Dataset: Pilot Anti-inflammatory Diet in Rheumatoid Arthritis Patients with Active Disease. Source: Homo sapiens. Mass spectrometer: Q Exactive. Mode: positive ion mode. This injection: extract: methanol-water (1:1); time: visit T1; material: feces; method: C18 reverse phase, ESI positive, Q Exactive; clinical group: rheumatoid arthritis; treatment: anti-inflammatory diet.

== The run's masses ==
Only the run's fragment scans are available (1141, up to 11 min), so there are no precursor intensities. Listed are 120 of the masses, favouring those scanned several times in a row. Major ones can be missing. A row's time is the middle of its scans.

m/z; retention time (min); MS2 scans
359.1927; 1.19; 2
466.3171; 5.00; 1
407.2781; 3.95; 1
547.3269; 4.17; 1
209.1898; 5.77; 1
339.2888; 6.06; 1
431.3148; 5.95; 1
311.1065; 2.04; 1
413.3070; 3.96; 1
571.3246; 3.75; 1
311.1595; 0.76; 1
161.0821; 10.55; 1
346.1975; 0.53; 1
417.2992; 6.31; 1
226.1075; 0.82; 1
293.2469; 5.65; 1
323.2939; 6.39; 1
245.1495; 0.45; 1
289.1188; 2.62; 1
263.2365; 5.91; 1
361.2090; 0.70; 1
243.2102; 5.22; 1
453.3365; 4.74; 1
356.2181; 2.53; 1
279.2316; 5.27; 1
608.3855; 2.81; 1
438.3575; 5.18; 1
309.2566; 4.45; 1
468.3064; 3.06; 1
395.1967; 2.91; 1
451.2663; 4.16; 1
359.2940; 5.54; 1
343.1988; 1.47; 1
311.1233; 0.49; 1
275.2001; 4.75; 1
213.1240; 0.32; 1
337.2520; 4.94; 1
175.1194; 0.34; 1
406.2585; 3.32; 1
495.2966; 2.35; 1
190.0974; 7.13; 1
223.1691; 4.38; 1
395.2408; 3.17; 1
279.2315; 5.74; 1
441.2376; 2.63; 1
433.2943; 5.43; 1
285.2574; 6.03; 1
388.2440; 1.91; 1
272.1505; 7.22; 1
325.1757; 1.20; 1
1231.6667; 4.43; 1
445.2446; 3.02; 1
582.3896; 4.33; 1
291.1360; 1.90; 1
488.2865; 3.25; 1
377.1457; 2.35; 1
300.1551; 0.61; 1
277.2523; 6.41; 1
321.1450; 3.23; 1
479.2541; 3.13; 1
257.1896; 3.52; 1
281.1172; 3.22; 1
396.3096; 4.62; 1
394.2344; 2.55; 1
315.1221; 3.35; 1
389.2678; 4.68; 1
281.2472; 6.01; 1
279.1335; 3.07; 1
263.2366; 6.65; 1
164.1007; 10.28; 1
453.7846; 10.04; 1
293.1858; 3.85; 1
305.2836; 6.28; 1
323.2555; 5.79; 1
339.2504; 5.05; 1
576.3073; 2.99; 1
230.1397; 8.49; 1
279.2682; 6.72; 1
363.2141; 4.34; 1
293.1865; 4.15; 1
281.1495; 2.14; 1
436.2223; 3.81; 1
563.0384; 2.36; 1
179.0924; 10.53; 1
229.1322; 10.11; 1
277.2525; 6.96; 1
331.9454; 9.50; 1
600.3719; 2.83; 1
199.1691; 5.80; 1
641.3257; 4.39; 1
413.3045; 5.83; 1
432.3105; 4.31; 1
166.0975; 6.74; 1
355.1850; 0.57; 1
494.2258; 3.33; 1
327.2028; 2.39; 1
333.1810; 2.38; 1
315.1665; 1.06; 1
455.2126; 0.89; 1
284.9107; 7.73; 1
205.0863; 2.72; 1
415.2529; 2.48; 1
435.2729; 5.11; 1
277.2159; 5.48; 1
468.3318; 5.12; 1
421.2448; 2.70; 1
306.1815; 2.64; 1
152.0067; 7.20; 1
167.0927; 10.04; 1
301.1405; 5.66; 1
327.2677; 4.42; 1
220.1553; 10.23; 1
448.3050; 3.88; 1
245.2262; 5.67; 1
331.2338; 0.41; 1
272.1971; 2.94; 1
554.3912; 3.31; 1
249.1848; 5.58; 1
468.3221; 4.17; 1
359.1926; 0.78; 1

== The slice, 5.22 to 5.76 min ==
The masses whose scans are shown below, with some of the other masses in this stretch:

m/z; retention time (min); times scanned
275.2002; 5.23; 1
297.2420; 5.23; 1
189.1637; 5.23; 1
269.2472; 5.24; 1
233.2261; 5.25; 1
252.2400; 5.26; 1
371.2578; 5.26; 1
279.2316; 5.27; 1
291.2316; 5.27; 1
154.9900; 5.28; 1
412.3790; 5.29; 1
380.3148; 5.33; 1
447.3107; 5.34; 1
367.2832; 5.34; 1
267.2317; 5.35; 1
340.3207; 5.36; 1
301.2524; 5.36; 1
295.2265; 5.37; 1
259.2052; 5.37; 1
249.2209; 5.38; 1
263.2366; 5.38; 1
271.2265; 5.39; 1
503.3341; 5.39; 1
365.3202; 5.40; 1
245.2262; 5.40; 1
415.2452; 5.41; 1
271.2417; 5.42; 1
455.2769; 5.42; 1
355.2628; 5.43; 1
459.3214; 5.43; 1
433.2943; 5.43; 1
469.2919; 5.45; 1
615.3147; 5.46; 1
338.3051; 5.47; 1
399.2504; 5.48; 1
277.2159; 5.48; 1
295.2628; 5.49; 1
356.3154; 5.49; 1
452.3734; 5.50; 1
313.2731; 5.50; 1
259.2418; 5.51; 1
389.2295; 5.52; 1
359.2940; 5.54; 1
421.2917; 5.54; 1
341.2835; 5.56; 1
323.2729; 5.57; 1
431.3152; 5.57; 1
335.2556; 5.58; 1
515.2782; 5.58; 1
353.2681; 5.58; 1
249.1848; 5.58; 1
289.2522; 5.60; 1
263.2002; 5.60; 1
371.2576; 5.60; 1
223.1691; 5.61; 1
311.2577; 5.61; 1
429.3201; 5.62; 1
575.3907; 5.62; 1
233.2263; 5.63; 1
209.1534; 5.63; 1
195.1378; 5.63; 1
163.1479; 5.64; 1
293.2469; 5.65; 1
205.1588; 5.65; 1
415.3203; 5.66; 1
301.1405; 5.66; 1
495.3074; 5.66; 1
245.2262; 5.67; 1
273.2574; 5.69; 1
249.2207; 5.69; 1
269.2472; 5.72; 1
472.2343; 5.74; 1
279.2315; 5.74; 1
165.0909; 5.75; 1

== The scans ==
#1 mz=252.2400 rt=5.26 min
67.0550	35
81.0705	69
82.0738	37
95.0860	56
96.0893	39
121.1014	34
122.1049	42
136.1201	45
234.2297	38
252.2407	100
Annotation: Losses from the precursor: H2O to 234.2297. Formula: undetermined. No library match.

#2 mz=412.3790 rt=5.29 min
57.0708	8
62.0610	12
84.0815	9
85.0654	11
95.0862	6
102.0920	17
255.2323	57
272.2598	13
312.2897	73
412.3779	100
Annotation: Ion C25H50NO3+, likely [M+H]+ of C25H49NO3; structure open.
Candidates for C25H49NO3 [M+H]+, with the chance of each:
CCCCCCCCCCCCCC(=O)OCCN1C(C)(C)CC(O)CC1(C)C (in silico): 0.18
none of these: 0.82
Fragment ions:
412.3779 = C25H50NO3+ (precursor)
312.2897 = C19H38NO2+
272.2598 = C16H34NO2+
255.2323 = C16H31O2+
102.0920 = C5H12NO+
95.0862 = C7H11+
85.0654 = C5H9O+
84.0815 = C5H10N+
62.0610 = C2H8NO+
57.0708 = C4H9+

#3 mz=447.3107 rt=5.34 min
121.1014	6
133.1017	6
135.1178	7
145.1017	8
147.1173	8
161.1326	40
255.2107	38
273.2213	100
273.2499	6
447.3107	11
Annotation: Ion C27H43O5+, likely [M+H]+ of C27H42O5; structure open.
Candidates for C27H42O5 [M+H]+, with the chance of each:
CC1COC2(OC3CC4C5CCC6CC(O)CCC6(C)C5CCC4(C)C3C2C)C(O)C1=O: 0.21
CC1C2C(CC3C4CCC5CC(O)CCC5(C)C4CCC32C)OC12CCC(C(=O)O)CO2 (in silico): 0.09
none of these: 0.70
Fragment ions:
447.3107 = C27H43O5+ (precursor)
273.2213 = C19H29O+
255.2107 = C19H27+
161.1326 = C12H17+
147.1173 = C11H15+
145.1017 = C11H13+
135.1178 = C10H15+
133.1017 = C10H13+
121.1014 = C9H13+

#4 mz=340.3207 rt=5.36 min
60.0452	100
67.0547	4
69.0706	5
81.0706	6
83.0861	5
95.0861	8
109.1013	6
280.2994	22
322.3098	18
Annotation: Composition C21H42NO2+; not identified further.
Fragment ions:
322.3098 = C21H40NO+
280.2994 = C19H38N+
109.1013 = C8H13+
95.0861 = C7H11+
83.0861 = C6H11+
81.0706 = C6H9+
69.0706 = C5H9+
67.0547 = C5H7+
60.0452 = C2H6NO+

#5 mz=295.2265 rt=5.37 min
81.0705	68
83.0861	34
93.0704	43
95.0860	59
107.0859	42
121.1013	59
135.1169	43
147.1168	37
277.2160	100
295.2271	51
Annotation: Composition C18H31O3+; not identified further.
Fragment ions:
295.2271 = C18H31O3+ (precursor)
277.2160 = C18H29O2+
147.1168 = C11H15+
135.1169 = C10H15+
121.1013 = C9H13+
107.0859 = C8H11+
95.0860 = C7H11+
93.0704 = C7H9+
83.0861 = C6H11+
81.0705 = C6H9+

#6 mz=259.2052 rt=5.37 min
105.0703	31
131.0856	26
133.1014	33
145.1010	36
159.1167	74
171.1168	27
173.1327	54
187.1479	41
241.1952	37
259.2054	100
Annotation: Composition C18H27O+; not identified further.
Fragment ions:
259.2054 = C18H27O+ (precursor)
241.1952 = C18H25+
187.1479 = C14H19+
173.1327 = C13H17+
171.1168 = C13H15+
159.1167 = C12H15+
145.1010 = C11H13+
133.1014 = C10H13+
131.0856 = C10H11+
105.0703 = C8H9+

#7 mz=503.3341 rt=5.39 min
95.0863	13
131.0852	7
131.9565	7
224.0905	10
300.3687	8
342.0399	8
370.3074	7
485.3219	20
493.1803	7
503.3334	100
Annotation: Ion formula probably C28H48NaO6+.

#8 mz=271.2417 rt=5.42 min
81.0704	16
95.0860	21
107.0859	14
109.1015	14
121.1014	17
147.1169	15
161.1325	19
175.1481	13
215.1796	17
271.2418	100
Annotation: Composition C20H31+; not identified further.
Fragment ions:
271.2418 = C20H31+ (precursor)
215.1796 = C16H23+
175.1481 = C13H19+
161.1325 = C12H17+
147.1169 = C11H15+
121.1014 = C9H13+
109.1015 = C8H13+
107.0859 = C8H11+
95.0860 = C7H11+
81.0704 = C6H9+

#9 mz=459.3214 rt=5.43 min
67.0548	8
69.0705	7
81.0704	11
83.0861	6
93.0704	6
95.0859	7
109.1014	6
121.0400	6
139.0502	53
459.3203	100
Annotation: Ion formula probably C27H43N2O4+.
Fragment ions:
459.3203 = C27H43N2O4+ (precursor)
139.0502 = C6H7N2O2+
121.0400 = C6H5N2O+
109.1014 = C8H13+
95.0859 = C7H11+
93.0704 = C7H9+
83.0861 = C6H11+
81.0704 = C6H9+
69.0705 = C5H9+
67.0548 = C5H7+

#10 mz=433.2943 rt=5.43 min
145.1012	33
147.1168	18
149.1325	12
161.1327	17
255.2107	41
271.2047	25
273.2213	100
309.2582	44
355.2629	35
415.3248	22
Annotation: Ion formula probably C26H41O5+.
Fragment ions:
355.2629 = C24H35O2+
309.2582 = C23H33+
273.2213 = C19H29O+
255.2107 = C19H27+
161.1327 = C12H17+
149.1325 = C11H17+
147.1168 = C11H15+
145.1012 = C11H13+

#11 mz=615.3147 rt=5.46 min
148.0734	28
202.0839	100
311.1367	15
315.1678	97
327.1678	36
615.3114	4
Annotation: Ion C33H44N4NaO6+, likely [M+Na]+ of C33H44N4O6; structure open. Likely class: Tetrapyrroles and derivatives.
Candidates for C33H44N4O6 [M+Na]+, with the chance of each:
C=CC1=C(C)C(Cc2[nH]c(CC3=C(CCC(=O)O)C(C)C(=CC4NC(=O)C(C)C4CC)N3)c(CCC(=O)O)c2C)NC1=O: 0.14
none of these: 0.86
Fragment ions:
615.3114 = C33H44N4NaO6+ (precursor)
202.0839 = C10H13NNaO2+
148.0734 = C7H11NNaO+

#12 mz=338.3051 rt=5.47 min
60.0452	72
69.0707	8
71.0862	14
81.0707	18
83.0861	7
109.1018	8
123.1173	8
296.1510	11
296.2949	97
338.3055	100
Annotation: Composition C21H40NO2+; not identified further.
Fragment ions:
338.3055 = C21H40NO2+ (precursor)
296.2949 = C19H38NO+
123.1173 = C9H15+
109.1018 = C8H13+
83.0861 = C6H11+
81.0707 = C6H9+
71.0862 = C5H11+
69.0707 = C5H9+
60.0452 = C2H6NO+

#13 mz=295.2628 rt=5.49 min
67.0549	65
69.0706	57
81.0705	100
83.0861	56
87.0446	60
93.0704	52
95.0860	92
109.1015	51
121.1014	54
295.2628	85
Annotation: Composition C19H35O2+; not identified further.
Fragment ions:
295.2628 = C19H35O2+ (precursor)
121.1014 = C9H13+
109.1015 = C8H13+
95.0860 = C7H11+
93.0704 = C7H9+
87.0446 = C4H7O2+
83.0861 = C6H11+
81.0705 = C6H9+
69.0706 = C5H9+
67.0549 = C5H7+

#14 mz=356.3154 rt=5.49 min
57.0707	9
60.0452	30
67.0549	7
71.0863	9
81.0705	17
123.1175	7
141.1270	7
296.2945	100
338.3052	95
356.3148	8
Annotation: Ion C21H42NO3+, likely [M+H]+ of C21H41NO3; structure open.
Fragment ions:
356.3148 = C21H42NO3+ (precursor)
338.3052 = C21H40NO2+
296.2945 = C19H38NO+
141.1270 = C9H17O+
123.1175 = C9H15+
81.0705 = C6H9+
71.0863 = C5H11+
67.0549 = C5H7+
60.0452 = C2H6NO+
57.0707 = C4H9+

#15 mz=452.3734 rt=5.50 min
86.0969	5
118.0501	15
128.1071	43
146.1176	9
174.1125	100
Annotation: The ion is best explained as C27H50NO4+.
Fragment ions:
174.1125 = C8H16NO3+
146.1176 = C7H16NO2+
128.1071 = C7H14NO+
118.0501 = C4H8NO3+
86.0969 = C5H12N+

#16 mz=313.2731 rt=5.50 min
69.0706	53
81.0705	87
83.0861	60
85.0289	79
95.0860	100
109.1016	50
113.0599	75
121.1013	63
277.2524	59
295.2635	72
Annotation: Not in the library, but it fragments like FA 18:1 offset by +30.0106 = +CH2O. So [M+H]+ of C19H36O3. Treat the relationship as a lead only.
Fragment ions:
295.2635 = C19H35O2+
277.2524 = C19H33O+
121.1013 = C9H13+
109.1016 = C8H13+
95.0860 = C7H11+
83.0861 = C6H11+
81.0705 = C6H9+
69.0706 = C5H9+

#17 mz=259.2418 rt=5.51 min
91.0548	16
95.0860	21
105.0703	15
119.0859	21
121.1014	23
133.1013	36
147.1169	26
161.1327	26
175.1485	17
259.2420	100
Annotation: Composition C19H31+; not identified further.
Fragment ions:
259.2420 = C19H31+ (precursor)
175.1485 = C13H19+
161.1327 = C12H17+
147.1169 = C11H15+
133.1013 = C10H13+
121.1014 = C9H13+
119.0859 = C9H11+
105.0703 = C8H9+
95.0860 = C7H11+
91.0548 = C7H7+

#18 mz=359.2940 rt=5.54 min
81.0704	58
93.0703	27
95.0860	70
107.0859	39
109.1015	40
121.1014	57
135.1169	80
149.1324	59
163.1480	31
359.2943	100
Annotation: Putatively Lithocholic acid (C24H40O3, [M+H-H2O]+): CC(CCC(=O)O)C1CCC2C3CCC4CC(O)CCC4(C)C3CCC12C.
Fragment ions:
359.2943 = C24H39O2+ (precursor)
163.1480 = C12H19+
149.1324 = C11H17+
135.1169 = C10H15+
121.1014 = C9H13+
109.1015 = C8H13+
107.0859 = C8H11+
95.0860 = C7H11+
93.0703 = C7H9+
81.0704 = C6H9+

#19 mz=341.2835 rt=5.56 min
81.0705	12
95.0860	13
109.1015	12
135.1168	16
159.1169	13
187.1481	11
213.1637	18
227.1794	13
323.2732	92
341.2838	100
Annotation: Appears at about the same time as scan 18, and the two masses fit one molecule, C24H40O3, as [M+H-H2O]+ there and [M+H-2H2O]+ here. That would make the ion C24H37O+.
Candidates, with the chance of each:
CC(CCC=O)C1CCC2C3CCC4CC(O)CCC4(C)C3=CCC12C as [M+H-H2O]+: 0.04
CC(=O)CCCC1CCC2C3CC=C4CC(O)CCC4(C)C3CCC12C as [M+H-H2O]+: 0.03
Lithocholic acid, CC(CCC(=O)O)C1CCC2C3CCC4CC(O)CCC4(C)C3CCC12C as [M+H-2H2O]+: 0.03
none of these: 0.90
Fragment ions:
341.2838 = C24H37O+ (precursor)
323.2732 = C24H35+
227.1794 = C17H23+
213.1637 = C16H21+
187.1481 = C14H19+
159.1169 = C12H15+
135.1168 = C10H15+
109.1015 = C8H13+
95.0860 = C7H11+
81.0705 = C6H9+

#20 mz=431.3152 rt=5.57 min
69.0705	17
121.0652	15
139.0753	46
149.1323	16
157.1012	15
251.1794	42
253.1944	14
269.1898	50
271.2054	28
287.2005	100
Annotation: Formula C27H42O4, ion [M+H]+. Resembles Ruscogenin (C1C=C2CC(O)CC(O)C2(C)C2CCC3(C)C(CC4OC5(CCC(C)CO5)C(C)C43)C12) but not peak for peak; possibly an isomer.
Fragment ions:
287.2005 = C19H27O2+
269.1898 = C19H25O+
157.1012 = C12H13+
149.1323 = C11H17+
139.0753 = C8H11O2+
121.0652 = C8H9O+
69.0705 = C5H9+

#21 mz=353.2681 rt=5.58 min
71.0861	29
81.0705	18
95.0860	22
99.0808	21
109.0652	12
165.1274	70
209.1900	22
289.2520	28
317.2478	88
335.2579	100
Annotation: Ion C21H37O4+, likely [M+H]+ of C21H36O4; structure open.
Fragment ions:
335.2579 = C21H35O3+
317.2478 = C21H33O2+
289.2520 = C20H33O+
209.1900 = C14H25O+
165.1274 = C11H17O+
109.0652 = C7H9O+
99.0808 = C6H11O+
95.0860 = C7H11+
81.0705 = C6H9+
71.0861 = C5H11+

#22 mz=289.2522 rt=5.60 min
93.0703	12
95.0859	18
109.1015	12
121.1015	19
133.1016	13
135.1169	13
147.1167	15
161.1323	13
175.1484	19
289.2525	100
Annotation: Composition C20H33O+; not identified further. May be an in-source fragment.
Fragment ions:
289.2525 = C20H33O+ (precursor)
175.1484 = C13H19+
161.1323 = C12H17+
147.1167 = C11H15+
135.1169 = C10H15+
133.1016 = C10H13+
121.1015 = C9H13+
109.1015 = C8H13+
95.0859 = C7H11+
93.0703 = C7H9+

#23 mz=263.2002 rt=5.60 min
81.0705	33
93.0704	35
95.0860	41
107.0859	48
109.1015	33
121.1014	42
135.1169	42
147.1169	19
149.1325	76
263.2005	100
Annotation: Level 3: related to the [M+H-H2O]+ ion of 4-hydroxy-6-[2-(2-methyl-1,2,4a,5,6,7,8,8a-octahydronaphthalen-1-yl)ethyl]oxan-2-one, CC1C=CC2CCCCC2C1CCC1CC(O)CC(=O)O1, with -C (-12.0000 Da). That gives C17H27O2+. The formula is firmer than the structure.
Fragment ions:
263.2005 = C17H27O2+ (precursor)
149.1325 = C11H17+
147.1169 = C11H15+
135.1169 = C10H15+
121.1014 = C9H13+
109.1015 = C8H13+
107.0859 = C8H11+
95.0860 = C7H11+
93.0704 = C7H9+
81.0705 = C6H9+

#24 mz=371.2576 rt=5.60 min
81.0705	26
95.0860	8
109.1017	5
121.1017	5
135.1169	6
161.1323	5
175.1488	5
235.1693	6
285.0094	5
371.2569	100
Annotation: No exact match. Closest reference: Deoxycholic acid, CC(CCC(=O)O)C1CCC2C3CCC4CC(O)CCC4(C)C3CC(O)C12C ([M+H-H2O]+ 375.2894), shifted by -4.0313 (-H4). Ion formula C24H35O3+. Treat the relationship as a lead only.
Fragment ions:
371.2569 = C24H35O3+ (precursor)
175.1488 = C13H19+
161.1323 = C12H17+
135.1169 = C10H15+
121.1017 = C9H13+
109.1017 = C8H13+
95.0860 = C7H11+
81.0705 = C6H9+

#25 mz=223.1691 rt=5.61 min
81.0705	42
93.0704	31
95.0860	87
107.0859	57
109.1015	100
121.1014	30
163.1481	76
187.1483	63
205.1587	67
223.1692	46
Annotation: Composition C14H23O2+; not identified further.
Fragment ions:
223.1692 = C14H23O2+ (precursor)
205.1587 = C14H21O+
187.1483 = C14H19+
163.1481 = C12H19+
121.1014 = C9H13+
109.1015 = C8H13+
107.0859 = C8H11+
95.0860 = C7H11+
93.0704 = C7H9+
81.0705 = C6H9+

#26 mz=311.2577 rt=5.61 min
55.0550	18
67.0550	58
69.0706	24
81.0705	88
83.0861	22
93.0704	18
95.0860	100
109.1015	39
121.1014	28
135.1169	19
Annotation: Composition C19H35O3+; not identified further.
Fragment ions:
135.1169 = C10H15+
121.1014 = C9H13+
109.1015 = C8H13+
95.0860 = C7H11+
93.0704 = C7H9+
83.0861 = C6H11+
81.0705 = C6H9+
69.0706 = C5H9+
67.0550 = C5H7+
55.0550 = C4H7+

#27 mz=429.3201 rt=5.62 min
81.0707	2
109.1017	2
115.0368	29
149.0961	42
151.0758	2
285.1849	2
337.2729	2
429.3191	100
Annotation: Ion C22H46NaO6+, likely [M+Na]+ of C22H46O6; structure open.
Fragment ions:
429.3191 = C22H46NaO6+ (precursor)
151.0758 = C9H11O2+
149.0961 = C10H13O+
115.0368 = C3H8NaO3+
109.1017 = C8H13+
81.0707 = C6H9+

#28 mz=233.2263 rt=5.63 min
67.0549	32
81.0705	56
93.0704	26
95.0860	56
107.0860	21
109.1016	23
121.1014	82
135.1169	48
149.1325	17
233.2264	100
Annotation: Composition C17H29+; not identified further.
Fragment ions:
233.2264 = C17H29+ (precursor)
149.1325 = C11H17+
135.1169 = C10H15+
121.1014 = C9H13+
109.1016 = C8H13+
107.0860 = C8H11+
95.0860 = C7H11+
93.0704 = C7H9+
81.0705 = C6H9+
67.0549 = C5H7+

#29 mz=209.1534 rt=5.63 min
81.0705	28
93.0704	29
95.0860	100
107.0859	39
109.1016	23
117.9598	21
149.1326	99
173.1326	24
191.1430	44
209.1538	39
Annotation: Composition C13H21O2+; not identified further.
Fragment ions:
209.1538 = C13H21O2+ (precursor)
191.1430 = C13H19O+
173.1326 = C13H17+
149.1326 = C11H17+
109.1016 = C8H13+
107.0859 = C8H11+
95.0860 = C7H11+
93.0704 = C7H9+
81.0705 = C6H9+

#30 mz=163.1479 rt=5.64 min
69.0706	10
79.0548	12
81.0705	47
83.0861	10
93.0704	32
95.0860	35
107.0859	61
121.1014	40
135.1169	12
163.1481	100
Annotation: Composition C12H19+; not identified further.
Fragment ions:
163.1481 = C12H19+ (precursor)
135.1169 = C10H15+
121.1014 = C9H13+
107.0859 = C8H11+
95.0860 = C7H11+
93.0704 = C7H9+
83.0861 = C6H11+
81.0705 = C6H9+
79.0548 = C6H7+
69.0706 = C5H9+

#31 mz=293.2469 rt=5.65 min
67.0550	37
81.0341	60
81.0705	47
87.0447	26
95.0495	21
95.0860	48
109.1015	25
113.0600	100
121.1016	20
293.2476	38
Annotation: Composition C19H33O2+; not identified further.
Fragment ions:
293.2476 = C19H33O2+ (precursor)
121.1016 = C9H13+
113.0600 = C6H9O2+
109.1015 = C8H13+
95.0860 = C7H11+
95.0495 = C6H7O+
87.0447 = C4H7O2+
81.0705 = C6H9+
81.0341 = C5H5O+
67.0550 = C5H7+

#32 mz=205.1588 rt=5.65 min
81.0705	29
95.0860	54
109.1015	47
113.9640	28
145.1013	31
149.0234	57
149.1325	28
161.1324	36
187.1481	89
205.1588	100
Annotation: Composition C14H21O+; not identified further.
Fragment ions:
205.1588 = C14H21O+ (precursor)
187.1481 = C14H19+
161.1324 = C12H17+
149.1325 = C11H17+
145.1013 = C11H13+
109.1015 = C8H13+
95.0860 = C7H11+
81.0705 = C6H9+

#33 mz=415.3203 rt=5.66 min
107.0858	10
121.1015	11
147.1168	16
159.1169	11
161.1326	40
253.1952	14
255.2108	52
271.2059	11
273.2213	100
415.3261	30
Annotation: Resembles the [M+H]+ spectrum of Tigogenin (CC1CCC2(OC1)OC1CC3C4CCC5CC(O)CCC5(C)C4CCC3(C)C1C2C, m/z 417.3363); the precursor differs by -H2. That gives C27H42O3 ([M+H]+). Treat the relationship as a lead only.
Fragment ions:
415.3261 = C27H43O3+ (precursor)
273.2213 = C19H29O+
271.2059 = C19H27O+
255.2108 = C19H27+
253.1952 = C19H25+
161.1326 = C12H17+
159.1169 = C12H15+
147.1168 = C11H15+
121.1015 = C9H13+
107.0858 = C8H11+

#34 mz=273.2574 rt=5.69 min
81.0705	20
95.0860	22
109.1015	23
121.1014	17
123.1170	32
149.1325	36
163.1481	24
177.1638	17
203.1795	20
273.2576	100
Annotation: Composition C20H33+; not identified further.
Fragment ions:
273.2576 = C20H33+ (precursor)
203.1795 = C15H23+
177.1638 = C13H21+
163.1481 = C12H19+
149.1325 = C11H17+
123.1170 = C9H15+
121.1014 = C9H13+
109.1015 = C8H13+
95.0860 = C7H11+
81.0705 = C6H9+

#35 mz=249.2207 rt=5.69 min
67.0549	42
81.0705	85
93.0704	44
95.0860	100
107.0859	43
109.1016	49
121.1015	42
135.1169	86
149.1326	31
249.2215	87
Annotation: Composition C17H29O+; not identified further.
Fragment ions:
249.2215 = C17H29O+ (precursor)
149.1326 = C11H17+
135.1169 = C10H15+
121.1015 = C9H13+
109.1016 = C8H13+
107.0859 = C8H11+
95.0860 = C7H11+
93.0704 = C7H9+
81.0705 = C6H9+
67.0549 = C5H7+

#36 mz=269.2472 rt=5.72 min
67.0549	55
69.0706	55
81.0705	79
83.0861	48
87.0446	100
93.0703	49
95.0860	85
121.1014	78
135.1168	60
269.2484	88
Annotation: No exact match. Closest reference: FA 16:1 ([M+H]+ 255.2319), shifted by +14.0157 (+CH2). Ion C17H33O2+, neutral C17H32O2. Reads as one more CH2 (methylated form or homolog). The scaffold is a hypothesis.
Fragment ions:
269.2484 = C17H33O2+ (precursor)
135.1168 = C10H15+
121.1014 = C9H13+
95.0860 = C7H11+
93.0703 = C7H9+
83.0861 = C6H11+
81.0705 = C6H9+
69.0706 = C5H9+
67.0549 = C5H7+

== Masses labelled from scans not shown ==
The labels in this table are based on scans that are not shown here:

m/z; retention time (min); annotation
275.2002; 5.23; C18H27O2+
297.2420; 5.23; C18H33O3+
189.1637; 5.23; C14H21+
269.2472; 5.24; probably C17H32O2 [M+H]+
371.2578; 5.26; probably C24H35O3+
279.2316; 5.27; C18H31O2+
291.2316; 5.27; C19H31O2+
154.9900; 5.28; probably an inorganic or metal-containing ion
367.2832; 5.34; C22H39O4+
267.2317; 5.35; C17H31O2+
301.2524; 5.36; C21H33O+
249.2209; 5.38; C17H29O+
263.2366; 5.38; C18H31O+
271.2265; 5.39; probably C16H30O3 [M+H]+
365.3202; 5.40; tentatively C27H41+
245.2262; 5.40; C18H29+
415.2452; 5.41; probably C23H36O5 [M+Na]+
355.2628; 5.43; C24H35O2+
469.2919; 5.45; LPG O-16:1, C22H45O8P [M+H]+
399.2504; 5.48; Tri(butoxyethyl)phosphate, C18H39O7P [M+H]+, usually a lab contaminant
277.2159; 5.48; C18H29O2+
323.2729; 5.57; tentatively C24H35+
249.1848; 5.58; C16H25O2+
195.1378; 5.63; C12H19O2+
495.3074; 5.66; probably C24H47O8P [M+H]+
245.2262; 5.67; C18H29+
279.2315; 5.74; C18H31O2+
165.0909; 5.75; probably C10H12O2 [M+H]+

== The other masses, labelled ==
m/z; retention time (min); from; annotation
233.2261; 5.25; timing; probably [M+H-2H2O]+ of the molecule that gives 269.2472 (C17H32O2)
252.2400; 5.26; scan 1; unknown
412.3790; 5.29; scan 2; probably C25H49NO3 [M+H]+
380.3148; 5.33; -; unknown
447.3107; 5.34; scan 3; probably C27H42O5 [M+H]+
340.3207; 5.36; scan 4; C21H42NO2+
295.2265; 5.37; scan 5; C18H31O3+
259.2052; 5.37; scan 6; C18H27O+
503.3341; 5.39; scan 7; tentatively C28H48NaO6+
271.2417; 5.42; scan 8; C20H31+
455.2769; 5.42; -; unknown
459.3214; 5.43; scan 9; tentatively C27H43N2O4+
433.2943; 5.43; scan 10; tentatively C26H41O5+
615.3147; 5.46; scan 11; probably C33H44N4O6 [M+Na]+
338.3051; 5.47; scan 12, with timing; probably [M+H-H2O]+ of the molecule that gives 356.3154 (C21H41NO3)
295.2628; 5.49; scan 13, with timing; probably [M+H-H2O]+ of the molecule that gives 313.2731 (C19H36O3)
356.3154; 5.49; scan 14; probably C21H41NO3 [M+H]+
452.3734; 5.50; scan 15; C27H50NO4+
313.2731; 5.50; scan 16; probably C19H36O3 [M+H]+
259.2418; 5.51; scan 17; C19H31+
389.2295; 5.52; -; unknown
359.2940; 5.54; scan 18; putatively Lithocholic acid, C24H40O3 [M+H-H2O]+
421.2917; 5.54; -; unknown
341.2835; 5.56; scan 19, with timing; probably [M+H-2H2O]+ of the molecule that gives 359.2940 (putatively Lithocholic acid)
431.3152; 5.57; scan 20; tentatively Ruscogenin or an isomer, C27H42O4 [M+H]+
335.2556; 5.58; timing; probably [M+Na]+ of the molecule that gives 313.2731 (C19H36O3)
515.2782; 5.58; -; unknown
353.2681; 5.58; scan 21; probably C21H36O4 [M+H]+
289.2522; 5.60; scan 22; C20H33O+
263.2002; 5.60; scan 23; C17H27O2+
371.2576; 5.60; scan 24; C24H35O3+
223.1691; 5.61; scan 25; C14H23O2+
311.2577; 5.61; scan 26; C19H35O3+
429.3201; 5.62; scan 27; probably C22H46O6 [M+Na]+
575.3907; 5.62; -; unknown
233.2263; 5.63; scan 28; C17H29+
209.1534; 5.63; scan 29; C13H21O2+
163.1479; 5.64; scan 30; C12H19+
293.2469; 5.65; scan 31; C19H33O2+
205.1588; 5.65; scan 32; C14H21O+
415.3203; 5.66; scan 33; probably C27H42O3 [M+H]+
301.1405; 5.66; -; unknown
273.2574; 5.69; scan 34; C20H33+
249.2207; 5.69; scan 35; C17H29O+
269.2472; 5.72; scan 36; probably C17H32O2 [M+H]+
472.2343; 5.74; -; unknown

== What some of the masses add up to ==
- At 5.24 min, 2 masses probably come from one molecule, C17H32O2: 269.2472 [M+H]+ and 233.2261 [M+H-2H2O]+.
- At 5.49 min, 2 masses probably come from one molecule, C21H41NO3: 356.3154 [M+H]+ and 338.3051 [M+H-H2O]+.
- At 5.50 min, 3 masses probably come from one molecule, C19H36O3: 313.2731 [M+H]+, 335.2556 [M+Na]+ and 295.2628 [M+H-H2O]+.
- At 5.54 min, 2 masses probably come from one molecule, putatively Lithocholic acid (C24H40O3): 359.2940 [M+H-H2O]+ and 341.2835 [M+H-2H2O]+.